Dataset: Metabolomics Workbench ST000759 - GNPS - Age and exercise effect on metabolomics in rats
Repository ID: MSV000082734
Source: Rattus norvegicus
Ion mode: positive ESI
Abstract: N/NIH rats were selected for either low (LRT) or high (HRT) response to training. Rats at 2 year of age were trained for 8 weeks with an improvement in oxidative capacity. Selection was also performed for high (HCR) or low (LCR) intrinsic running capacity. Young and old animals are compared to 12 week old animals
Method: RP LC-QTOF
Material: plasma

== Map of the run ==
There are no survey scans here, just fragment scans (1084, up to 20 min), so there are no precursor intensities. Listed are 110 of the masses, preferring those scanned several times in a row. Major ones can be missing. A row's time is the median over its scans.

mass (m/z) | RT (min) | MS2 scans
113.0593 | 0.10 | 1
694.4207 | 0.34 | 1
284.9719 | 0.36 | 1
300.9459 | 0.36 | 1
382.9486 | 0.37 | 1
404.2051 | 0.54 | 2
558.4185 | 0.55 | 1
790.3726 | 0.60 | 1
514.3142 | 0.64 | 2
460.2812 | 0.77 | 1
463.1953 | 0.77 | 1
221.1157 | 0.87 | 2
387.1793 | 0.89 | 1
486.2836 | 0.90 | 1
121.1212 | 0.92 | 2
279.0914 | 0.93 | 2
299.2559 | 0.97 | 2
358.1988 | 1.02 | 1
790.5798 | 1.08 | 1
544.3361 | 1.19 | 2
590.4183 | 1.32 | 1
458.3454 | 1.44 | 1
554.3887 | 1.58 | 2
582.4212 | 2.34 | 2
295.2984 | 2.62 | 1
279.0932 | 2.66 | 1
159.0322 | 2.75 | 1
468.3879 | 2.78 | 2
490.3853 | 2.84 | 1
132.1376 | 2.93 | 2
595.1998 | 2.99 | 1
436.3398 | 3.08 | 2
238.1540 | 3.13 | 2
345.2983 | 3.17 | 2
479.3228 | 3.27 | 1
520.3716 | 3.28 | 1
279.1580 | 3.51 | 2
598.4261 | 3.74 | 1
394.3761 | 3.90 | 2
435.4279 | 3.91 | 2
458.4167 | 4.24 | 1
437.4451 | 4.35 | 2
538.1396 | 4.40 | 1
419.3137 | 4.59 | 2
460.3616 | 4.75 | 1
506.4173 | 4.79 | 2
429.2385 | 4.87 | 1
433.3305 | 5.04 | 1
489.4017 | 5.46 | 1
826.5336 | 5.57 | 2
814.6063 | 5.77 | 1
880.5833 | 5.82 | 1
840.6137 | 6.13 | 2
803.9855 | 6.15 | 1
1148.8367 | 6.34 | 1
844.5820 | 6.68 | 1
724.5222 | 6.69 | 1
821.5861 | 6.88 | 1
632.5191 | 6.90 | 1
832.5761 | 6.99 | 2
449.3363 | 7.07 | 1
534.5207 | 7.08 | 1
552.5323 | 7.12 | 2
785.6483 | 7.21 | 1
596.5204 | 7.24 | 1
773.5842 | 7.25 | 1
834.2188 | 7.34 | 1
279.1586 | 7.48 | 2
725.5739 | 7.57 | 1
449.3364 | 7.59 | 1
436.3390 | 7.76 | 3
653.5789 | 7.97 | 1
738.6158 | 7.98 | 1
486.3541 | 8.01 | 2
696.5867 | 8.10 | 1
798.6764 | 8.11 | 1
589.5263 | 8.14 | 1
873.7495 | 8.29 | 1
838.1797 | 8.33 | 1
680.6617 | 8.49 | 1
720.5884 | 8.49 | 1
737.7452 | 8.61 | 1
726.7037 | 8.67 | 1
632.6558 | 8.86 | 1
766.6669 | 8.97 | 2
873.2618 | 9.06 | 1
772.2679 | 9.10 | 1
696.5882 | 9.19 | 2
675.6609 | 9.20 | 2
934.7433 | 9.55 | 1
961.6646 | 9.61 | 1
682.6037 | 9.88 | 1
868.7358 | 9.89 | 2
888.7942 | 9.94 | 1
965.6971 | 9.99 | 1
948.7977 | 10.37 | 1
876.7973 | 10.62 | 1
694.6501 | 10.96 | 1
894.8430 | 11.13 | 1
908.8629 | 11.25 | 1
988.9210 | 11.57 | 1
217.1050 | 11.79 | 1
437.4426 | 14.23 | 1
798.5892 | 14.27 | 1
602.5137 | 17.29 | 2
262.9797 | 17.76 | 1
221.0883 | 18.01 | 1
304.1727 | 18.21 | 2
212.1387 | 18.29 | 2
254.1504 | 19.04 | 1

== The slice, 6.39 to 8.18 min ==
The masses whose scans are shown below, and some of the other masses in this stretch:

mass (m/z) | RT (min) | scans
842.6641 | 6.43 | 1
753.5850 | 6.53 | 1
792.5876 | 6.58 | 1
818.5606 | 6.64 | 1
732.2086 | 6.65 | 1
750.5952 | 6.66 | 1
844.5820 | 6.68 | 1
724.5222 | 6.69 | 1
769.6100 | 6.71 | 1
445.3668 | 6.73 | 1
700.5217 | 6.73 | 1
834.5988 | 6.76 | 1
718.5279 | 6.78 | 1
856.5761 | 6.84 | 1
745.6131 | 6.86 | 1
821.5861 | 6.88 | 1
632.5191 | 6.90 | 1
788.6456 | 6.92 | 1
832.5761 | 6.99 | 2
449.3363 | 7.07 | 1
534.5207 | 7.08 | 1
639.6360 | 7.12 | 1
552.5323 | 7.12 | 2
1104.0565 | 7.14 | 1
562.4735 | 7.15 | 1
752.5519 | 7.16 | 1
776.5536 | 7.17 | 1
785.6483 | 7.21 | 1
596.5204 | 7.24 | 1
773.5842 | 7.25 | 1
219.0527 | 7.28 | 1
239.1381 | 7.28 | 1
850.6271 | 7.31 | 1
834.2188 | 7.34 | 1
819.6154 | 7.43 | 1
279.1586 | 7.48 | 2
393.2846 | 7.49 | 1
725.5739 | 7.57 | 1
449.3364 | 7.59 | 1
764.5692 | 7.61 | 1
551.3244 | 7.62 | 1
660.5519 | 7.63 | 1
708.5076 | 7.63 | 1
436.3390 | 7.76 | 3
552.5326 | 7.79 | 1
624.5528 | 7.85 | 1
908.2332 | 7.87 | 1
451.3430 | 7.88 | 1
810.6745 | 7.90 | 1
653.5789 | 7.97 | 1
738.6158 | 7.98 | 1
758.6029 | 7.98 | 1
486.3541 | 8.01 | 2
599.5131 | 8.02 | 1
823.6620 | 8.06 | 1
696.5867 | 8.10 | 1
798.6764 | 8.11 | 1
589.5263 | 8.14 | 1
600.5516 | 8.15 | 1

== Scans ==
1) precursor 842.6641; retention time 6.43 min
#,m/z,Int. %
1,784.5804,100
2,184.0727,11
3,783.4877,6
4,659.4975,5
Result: C48H93NO8P+; most likely C48H92NO8P as [M+H]+. No structure assigned. Estimated probability 0.88.
Peaks:
  184.0727: C5H15NO4P+
  659.4975: C37H72O7P+
  784.5804: C44H83NO8P+ (loss of C4H10)

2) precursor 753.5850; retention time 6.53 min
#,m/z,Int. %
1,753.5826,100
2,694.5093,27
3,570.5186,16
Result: Probably SM 36:1;O2, C41H83N2O6P, as [M+Na]+. Estimated probability 0.80.
Peaks:
  694.5093: C38H74NNaO6P+ (loss of C3H9N)
  753.5826: precursor

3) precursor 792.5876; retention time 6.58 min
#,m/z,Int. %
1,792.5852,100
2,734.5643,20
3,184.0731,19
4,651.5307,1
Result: C46H83NO7P+; most likely C46H82NO7P as [M+H]+. No structure assigned. Estimated probability 0.84. Likely class: Glycerophospholipids.
Peaks:
  184.0731: C5H15NO4P+
  734.5643: C44H79O6P+•
  792.5852: precursor

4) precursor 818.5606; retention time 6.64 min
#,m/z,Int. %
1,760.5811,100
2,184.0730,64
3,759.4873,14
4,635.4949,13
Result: Best ion formula, uncertain: C47H81NO8P+.

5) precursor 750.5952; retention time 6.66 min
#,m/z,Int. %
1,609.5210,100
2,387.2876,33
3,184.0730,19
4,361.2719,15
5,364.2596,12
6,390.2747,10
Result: Ranked ion formulas (unconfirmed): C41H85NO8P+ 0.70; C48H80NO5+ 0.10. Top candidate: [M+H]+ of C41H84NO8P. Under C41H85NO8P+: assigned product ions: 609.5210 C34H74O6P+, 390.2747 C20H41NO4P+, 387.2876 C25H39O3+, 364.2596 C18H39NO4P+, 361.2719 C23H37O3+, 184.0730 C5H15NO4P+. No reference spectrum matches.

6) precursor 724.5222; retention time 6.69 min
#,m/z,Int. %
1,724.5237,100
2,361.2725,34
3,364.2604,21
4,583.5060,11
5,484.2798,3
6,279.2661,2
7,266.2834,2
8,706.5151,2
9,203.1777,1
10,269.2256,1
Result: Tentatively the lipid PE O-36:5 (C41H74NO7P, [M+H]+). Estimated probability 0.59.
Peaks:
  203.1777: C15H23+
  266.2834: C18H36N+
  279.2661: C19H35O+
  361.2725: C23H37O3+
  484.2798: C25H43NO6P+
  583.5060: C39H67O3+
  706.5151: C41H73NO6P+ (loss of H2O)
  724.5237: precursor

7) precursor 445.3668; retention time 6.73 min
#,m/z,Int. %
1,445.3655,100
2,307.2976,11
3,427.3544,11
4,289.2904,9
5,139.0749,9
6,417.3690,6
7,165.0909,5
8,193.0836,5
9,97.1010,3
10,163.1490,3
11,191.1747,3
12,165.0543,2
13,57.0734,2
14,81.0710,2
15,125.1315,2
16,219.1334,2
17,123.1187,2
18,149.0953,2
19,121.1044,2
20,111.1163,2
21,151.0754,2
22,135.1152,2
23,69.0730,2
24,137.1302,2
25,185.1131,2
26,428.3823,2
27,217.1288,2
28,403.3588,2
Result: The ion is C29H49O3+. Estimated probability 0.98.
Peaks:
  97.1010: C7H13+
  111.1163: C8H15+
  125.1315: C9H17+
  139.0749: C8H11O2+
  149.0953: C10H13O+
  151.0754: C9H11O2+
  163.1490: C12H19+
  165.0543: C9H9O3+
  165.0909: C10H13O2+
  289.2904: C21H37+
  307.2976: C21H39O+
  403.3588: C27H47O2+ (loss of C2H2O)
  427.3544: C29H47O2+ (loss of H2O)
  445.3655: precursor

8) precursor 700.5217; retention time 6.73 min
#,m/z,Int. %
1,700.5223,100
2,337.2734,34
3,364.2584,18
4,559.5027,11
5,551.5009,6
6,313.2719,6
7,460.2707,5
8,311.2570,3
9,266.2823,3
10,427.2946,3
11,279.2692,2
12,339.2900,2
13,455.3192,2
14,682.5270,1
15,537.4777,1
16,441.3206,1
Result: Tentatively the lipid PE O-34:3 (C39H74NO7P, [M+H]+). Estimated probability 0.55.
Peaks:
  266.2823: C18H36N+
  279.2692: C19H35O+
  311.2570: C19H35O3+
  313.2719: C19H37O3+
  337.2734: C21H37O3+
  339.2900: C21H39O3+
  364.2584: C18H39NO4P+
  427.2946: C24H44O4P+
  551.5009: C35H67O4+
  700.5223: precursor

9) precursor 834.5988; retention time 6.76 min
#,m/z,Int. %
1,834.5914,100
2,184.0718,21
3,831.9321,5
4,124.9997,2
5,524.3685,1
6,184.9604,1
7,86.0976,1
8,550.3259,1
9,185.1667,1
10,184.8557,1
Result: Lipid: PC 40:6 (C48H84NO8P, [M+H]+).
Peaks:
  124.9997: C2H6O4P+
  184.0718: C5H15NO4P+
  524.3685: C26H55NO7P+
  834.5914: precursor

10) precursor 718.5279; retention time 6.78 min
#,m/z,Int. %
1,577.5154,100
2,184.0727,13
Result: The ion is C39H77NO8P+. Estimated probability 0.99. Likely class: Glycerophospholipids.
Peaks:
  184.0727: C5H15NO4P+
  577.5154: C37H69O4+

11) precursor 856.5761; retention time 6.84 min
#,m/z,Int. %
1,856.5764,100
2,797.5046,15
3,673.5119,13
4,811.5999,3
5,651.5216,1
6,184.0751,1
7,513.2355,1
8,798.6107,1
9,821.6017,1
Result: Appears at about the same time as scan 9, and together they fit one molecule, C48H84NO8P, as [M+H]+ there and [M+Na]+ here. That would make the ion C48H84NNaO8P+.
Peaks:
  184.0751: C12H10NO+
  513.2355: C27H39NaO6P+
  797.5046: C45H75NaO8P+ (loss of C3H9N)
  856.5764: precursor

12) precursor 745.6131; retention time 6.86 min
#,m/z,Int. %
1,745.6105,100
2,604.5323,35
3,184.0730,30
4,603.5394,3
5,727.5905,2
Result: Ranked ion formulas (unconfirmed): C42H86N2O6P+ 0.12. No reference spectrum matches.

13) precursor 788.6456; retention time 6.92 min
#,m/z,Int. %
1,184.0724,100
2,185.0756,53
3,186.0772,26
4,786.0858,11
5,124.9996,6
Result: Level 3: PC O-37:1 | C45H90NO7P | [M+H]+.
Peaks:
  124.9996: C2H6O4P+
  184.0724: C5H15NO4P+

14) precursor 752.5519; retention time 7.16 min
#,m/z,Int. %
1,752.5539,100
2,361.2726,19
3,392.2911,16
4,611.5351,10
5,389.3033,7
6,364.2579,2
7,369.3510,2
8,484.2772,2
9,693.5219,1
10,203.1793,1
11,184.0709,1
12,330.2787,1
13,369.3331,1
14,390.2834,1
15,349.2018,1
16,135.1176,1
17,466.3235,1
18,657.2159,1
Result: The ion is C43H79NO7P+. Estimated probability 0.99. Likely class: Glycerophospholipids.
Peaks:
  203.1793: C15H23+
  361.2726: C23H37O3+
  364.2579: C18H39NO4P+
  369.3510: C27H45+
  389.3033: C25H41O3+
  392.2911: C20H43NO4P+
  611.5351: C41H71O3+
  693.5219: C41H74O6P+ (loss of C2H5NO)
  752.5539: precursor

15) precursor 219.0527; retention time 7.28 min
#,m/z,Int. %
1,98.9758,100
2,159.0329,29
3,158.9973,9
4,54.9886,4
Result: Reads as metal adduct ion. Estimated probability 0.60.

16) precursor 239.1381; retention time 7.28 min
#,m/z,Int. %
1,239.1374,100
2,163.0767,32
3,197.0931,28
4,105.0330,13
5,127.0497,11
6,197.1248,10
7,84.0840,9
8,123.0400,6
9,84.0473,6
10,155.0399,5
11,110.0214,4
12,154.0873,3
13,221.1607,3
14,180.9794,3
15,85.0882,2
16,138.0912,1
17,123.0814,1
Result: Losses from the precursor: C3H6 to 197.0931. By mass alone: 127.0497 C5H7N2O2+. Formula: undetermined. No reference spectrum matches.

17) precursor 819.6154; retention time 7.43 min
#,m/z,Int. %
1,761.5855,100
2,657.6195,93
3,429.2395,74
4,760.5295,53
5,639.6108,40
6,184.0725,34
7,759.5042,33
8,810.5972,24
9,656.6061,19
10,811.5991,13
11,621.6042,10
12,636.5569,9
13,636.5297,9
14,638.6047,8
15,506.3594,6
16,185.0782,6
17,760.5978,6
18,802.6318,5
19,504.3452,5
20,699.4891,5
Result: Best ion formula, uncertain: C44H88N2O9P+. Estimated probability 0.54.
Peaks:
  184.0725: C5H15NO4P+
  504.3452: C26H51NO6P+
  506.3594: C26H53NO6P+
  636.5569: C39H74NO5+
  638.6047: C40H80NO4+
  656.6061: C40H83NO3P+

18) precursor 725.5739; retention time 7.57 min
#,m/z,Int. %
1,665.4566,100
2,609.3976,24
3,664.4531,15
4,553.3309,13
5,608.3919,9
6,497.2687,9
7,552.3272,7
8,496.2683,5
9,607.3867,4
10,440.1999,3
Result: Best ion formula, uncertain: C45H77N2O5+. Another ion of the same compound would help confirm this. Much of the strong signal is not assigned to this ion.

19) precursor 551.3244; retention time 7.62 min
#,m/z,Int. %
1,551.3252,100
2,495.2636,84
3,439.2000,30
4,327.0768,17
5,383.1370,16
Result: C34H48O4P+; most likely C34H47O4P as [M+H]+. No structure assigned. Estimated probability 0.75.
Ranked candidates for C34H47O4P [M+H]+:
  bis(2,4-ditert-butylphenyl) phenyl phosphate, CC(C)(C)c1ccc(OP(=O)(Oc2ccccc2)Oc2ccc(C(C)(C)C)cc2C(C)(C)C)c(C(C)(C)C)c1: 0.28
  CC(C)(C)c1ccc(OP(=O)(Oc2ccc(C(C)(C)C)cc2)Oc2ccc(C(C)(C)C)cc2C(C)(C)C)cc1 (in silico): 0.03
  something else: 0.69
Peaks:
  327.0768: C18H16O4P+
  439.2000: C26H32O4P+
  495.2636: C30H40O4P+ (loss of C4H8)
  551.3252: precursor

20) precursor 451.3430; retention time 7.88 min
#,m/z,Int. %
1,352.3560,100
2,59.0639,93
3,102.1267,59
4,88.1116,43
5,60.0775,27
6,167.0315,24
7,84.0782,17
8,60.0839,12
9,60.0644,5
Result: By mass alone: 102.1267 C6H16N+, 88.1116 C5H14N+. Formula: undetermined. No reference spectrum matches.

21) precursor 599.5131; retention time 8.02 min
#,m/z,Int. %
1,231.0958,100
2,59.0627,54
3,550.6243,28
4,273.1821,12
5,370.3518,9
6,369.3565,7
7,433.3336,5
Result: Best ion formula, uncertain: C38H72KO2+. Another ion of the same compound would help confirm this.

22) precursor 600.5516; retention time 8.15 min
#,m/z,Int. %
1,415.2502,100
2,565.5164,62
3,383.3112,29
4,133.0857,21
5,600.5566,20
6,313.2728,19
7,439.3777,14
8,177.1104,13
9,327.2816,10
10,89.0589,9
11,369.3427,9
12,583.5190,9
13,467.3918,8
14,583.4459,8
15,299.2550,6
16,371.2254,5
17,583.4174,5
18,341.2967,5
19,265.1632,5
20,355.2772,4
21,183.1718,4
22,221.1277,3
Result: The ion is C36H74NO5+. This scan alone may not settle the call.

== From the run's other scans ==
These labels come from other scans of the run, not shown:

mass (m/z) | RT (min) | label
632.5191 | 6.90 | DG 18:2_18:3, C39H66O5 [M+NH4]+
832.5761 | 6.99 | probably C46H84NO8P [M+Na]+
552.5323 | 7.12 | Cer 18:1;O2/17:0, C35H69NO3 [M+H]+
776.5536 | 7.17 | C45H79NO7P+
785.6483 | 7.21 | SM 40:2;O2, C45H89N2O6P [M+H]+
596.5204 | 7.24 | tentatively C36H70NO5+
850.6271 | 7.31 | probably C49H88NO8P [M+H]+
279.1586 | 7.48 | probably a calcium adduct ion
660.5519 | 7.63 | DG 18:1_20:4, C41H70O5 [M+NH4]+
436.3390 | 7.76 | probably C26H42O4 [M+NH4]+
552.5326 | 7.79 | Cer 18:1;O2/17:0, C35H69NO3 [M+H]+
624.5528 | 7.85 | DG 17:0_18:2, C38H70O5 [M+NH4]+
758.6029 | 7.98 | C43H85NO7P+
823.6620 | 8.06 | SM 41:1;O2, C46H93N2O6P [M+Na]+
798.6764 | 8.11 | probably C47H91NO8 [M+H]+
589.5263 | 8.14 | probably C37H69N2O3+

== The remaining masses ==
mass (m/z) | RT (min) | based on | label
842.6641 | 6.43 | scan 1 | probably C48H92NO8P [M+H]+
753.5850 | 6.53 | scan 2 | likely SM 36:1;O2, C41H83N2O6P [M+Na]+
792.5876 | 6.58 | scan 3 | probably C46H82NO7P [M+H]+
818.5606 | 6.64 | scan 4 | tentatively C47H81NO8P+
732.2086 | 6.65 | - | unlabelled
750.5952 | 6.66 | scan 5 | unlabelled
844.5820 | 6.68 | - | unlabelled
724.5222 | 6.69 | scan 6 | tentatively PE O-36:5, C41H74NO7P [M+H]+
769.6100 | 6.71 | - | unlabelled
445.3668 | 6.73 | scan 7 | C29H49O3+
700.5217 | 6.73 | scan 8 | tentatively PE O-34:3, C39H74NO7P [M+H]+
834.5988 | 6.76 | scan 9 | PC 40:6, C48H84NO8P [M+H]+
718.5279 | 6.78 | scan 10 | C39H77NO8P+
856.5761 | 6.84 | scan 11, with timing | probably [M+Na]+ of the molecule that gives 834.5988 (PC 40:6)
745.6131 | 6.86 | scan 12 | unlabelled
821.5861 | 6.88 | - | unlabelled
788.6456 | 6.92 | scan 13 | PC O-37:1, C45H90NO7P [M+H]+
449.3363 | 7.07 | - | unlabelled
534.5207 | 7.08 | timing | probably [M+H-H2O]+ of the molecule that gives 552.5323 (Cer 18:1;O2/17:0)
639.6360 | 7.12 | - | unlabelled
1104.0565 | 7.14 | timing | probably [2M+H]+ of the molecule that gives 552.5323 (Cer 18:1;O2/17:0)
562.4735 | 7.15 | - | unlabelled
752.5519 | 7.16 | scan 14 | C43H79NO7P+
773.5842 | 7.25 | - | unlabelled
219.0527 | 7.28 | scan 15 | probably a metal adduct ion
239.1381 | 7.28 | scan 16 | unlabelled
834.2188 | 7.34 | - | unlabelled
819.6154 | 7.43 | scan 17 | tentatively C44H88N2O9P+
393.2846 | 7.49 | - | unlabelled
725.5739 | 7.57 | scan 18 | tentatively C45H77N2O5+ (the spectrum may be mixed)
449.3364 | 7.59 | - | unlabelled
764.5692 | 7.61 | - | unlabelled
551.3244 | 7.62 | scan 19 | probably C34H47O4P [M+H]+
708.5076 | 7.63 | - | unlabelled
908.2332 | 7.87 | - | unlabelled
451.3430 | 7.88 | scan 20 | unlabelled
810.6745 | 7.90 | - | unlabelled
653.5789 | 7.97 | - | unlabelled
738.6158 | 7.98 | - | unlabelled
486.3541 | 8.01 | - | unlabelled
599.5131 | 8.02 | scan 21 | tentatively C38H72KO2+
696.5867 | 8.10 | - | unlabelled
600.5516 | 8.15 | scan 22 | probably C36H74NO5+

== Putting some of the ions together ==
- At 6.76 min, 2 masses probably come from one molecule, PC 40:6 (C48H84NO8P): 834.5988 [M+H]+ and 856.5761 [M+Na]+.
- At 7.12 min, 3 masses probably come from one molecule, Cer 18:1;O2/17:0 (C35H69NO3): 552.5323 [M+H]+, 534.5207 [M+H-H2O]+ and 1104.0565 [2M+H]+.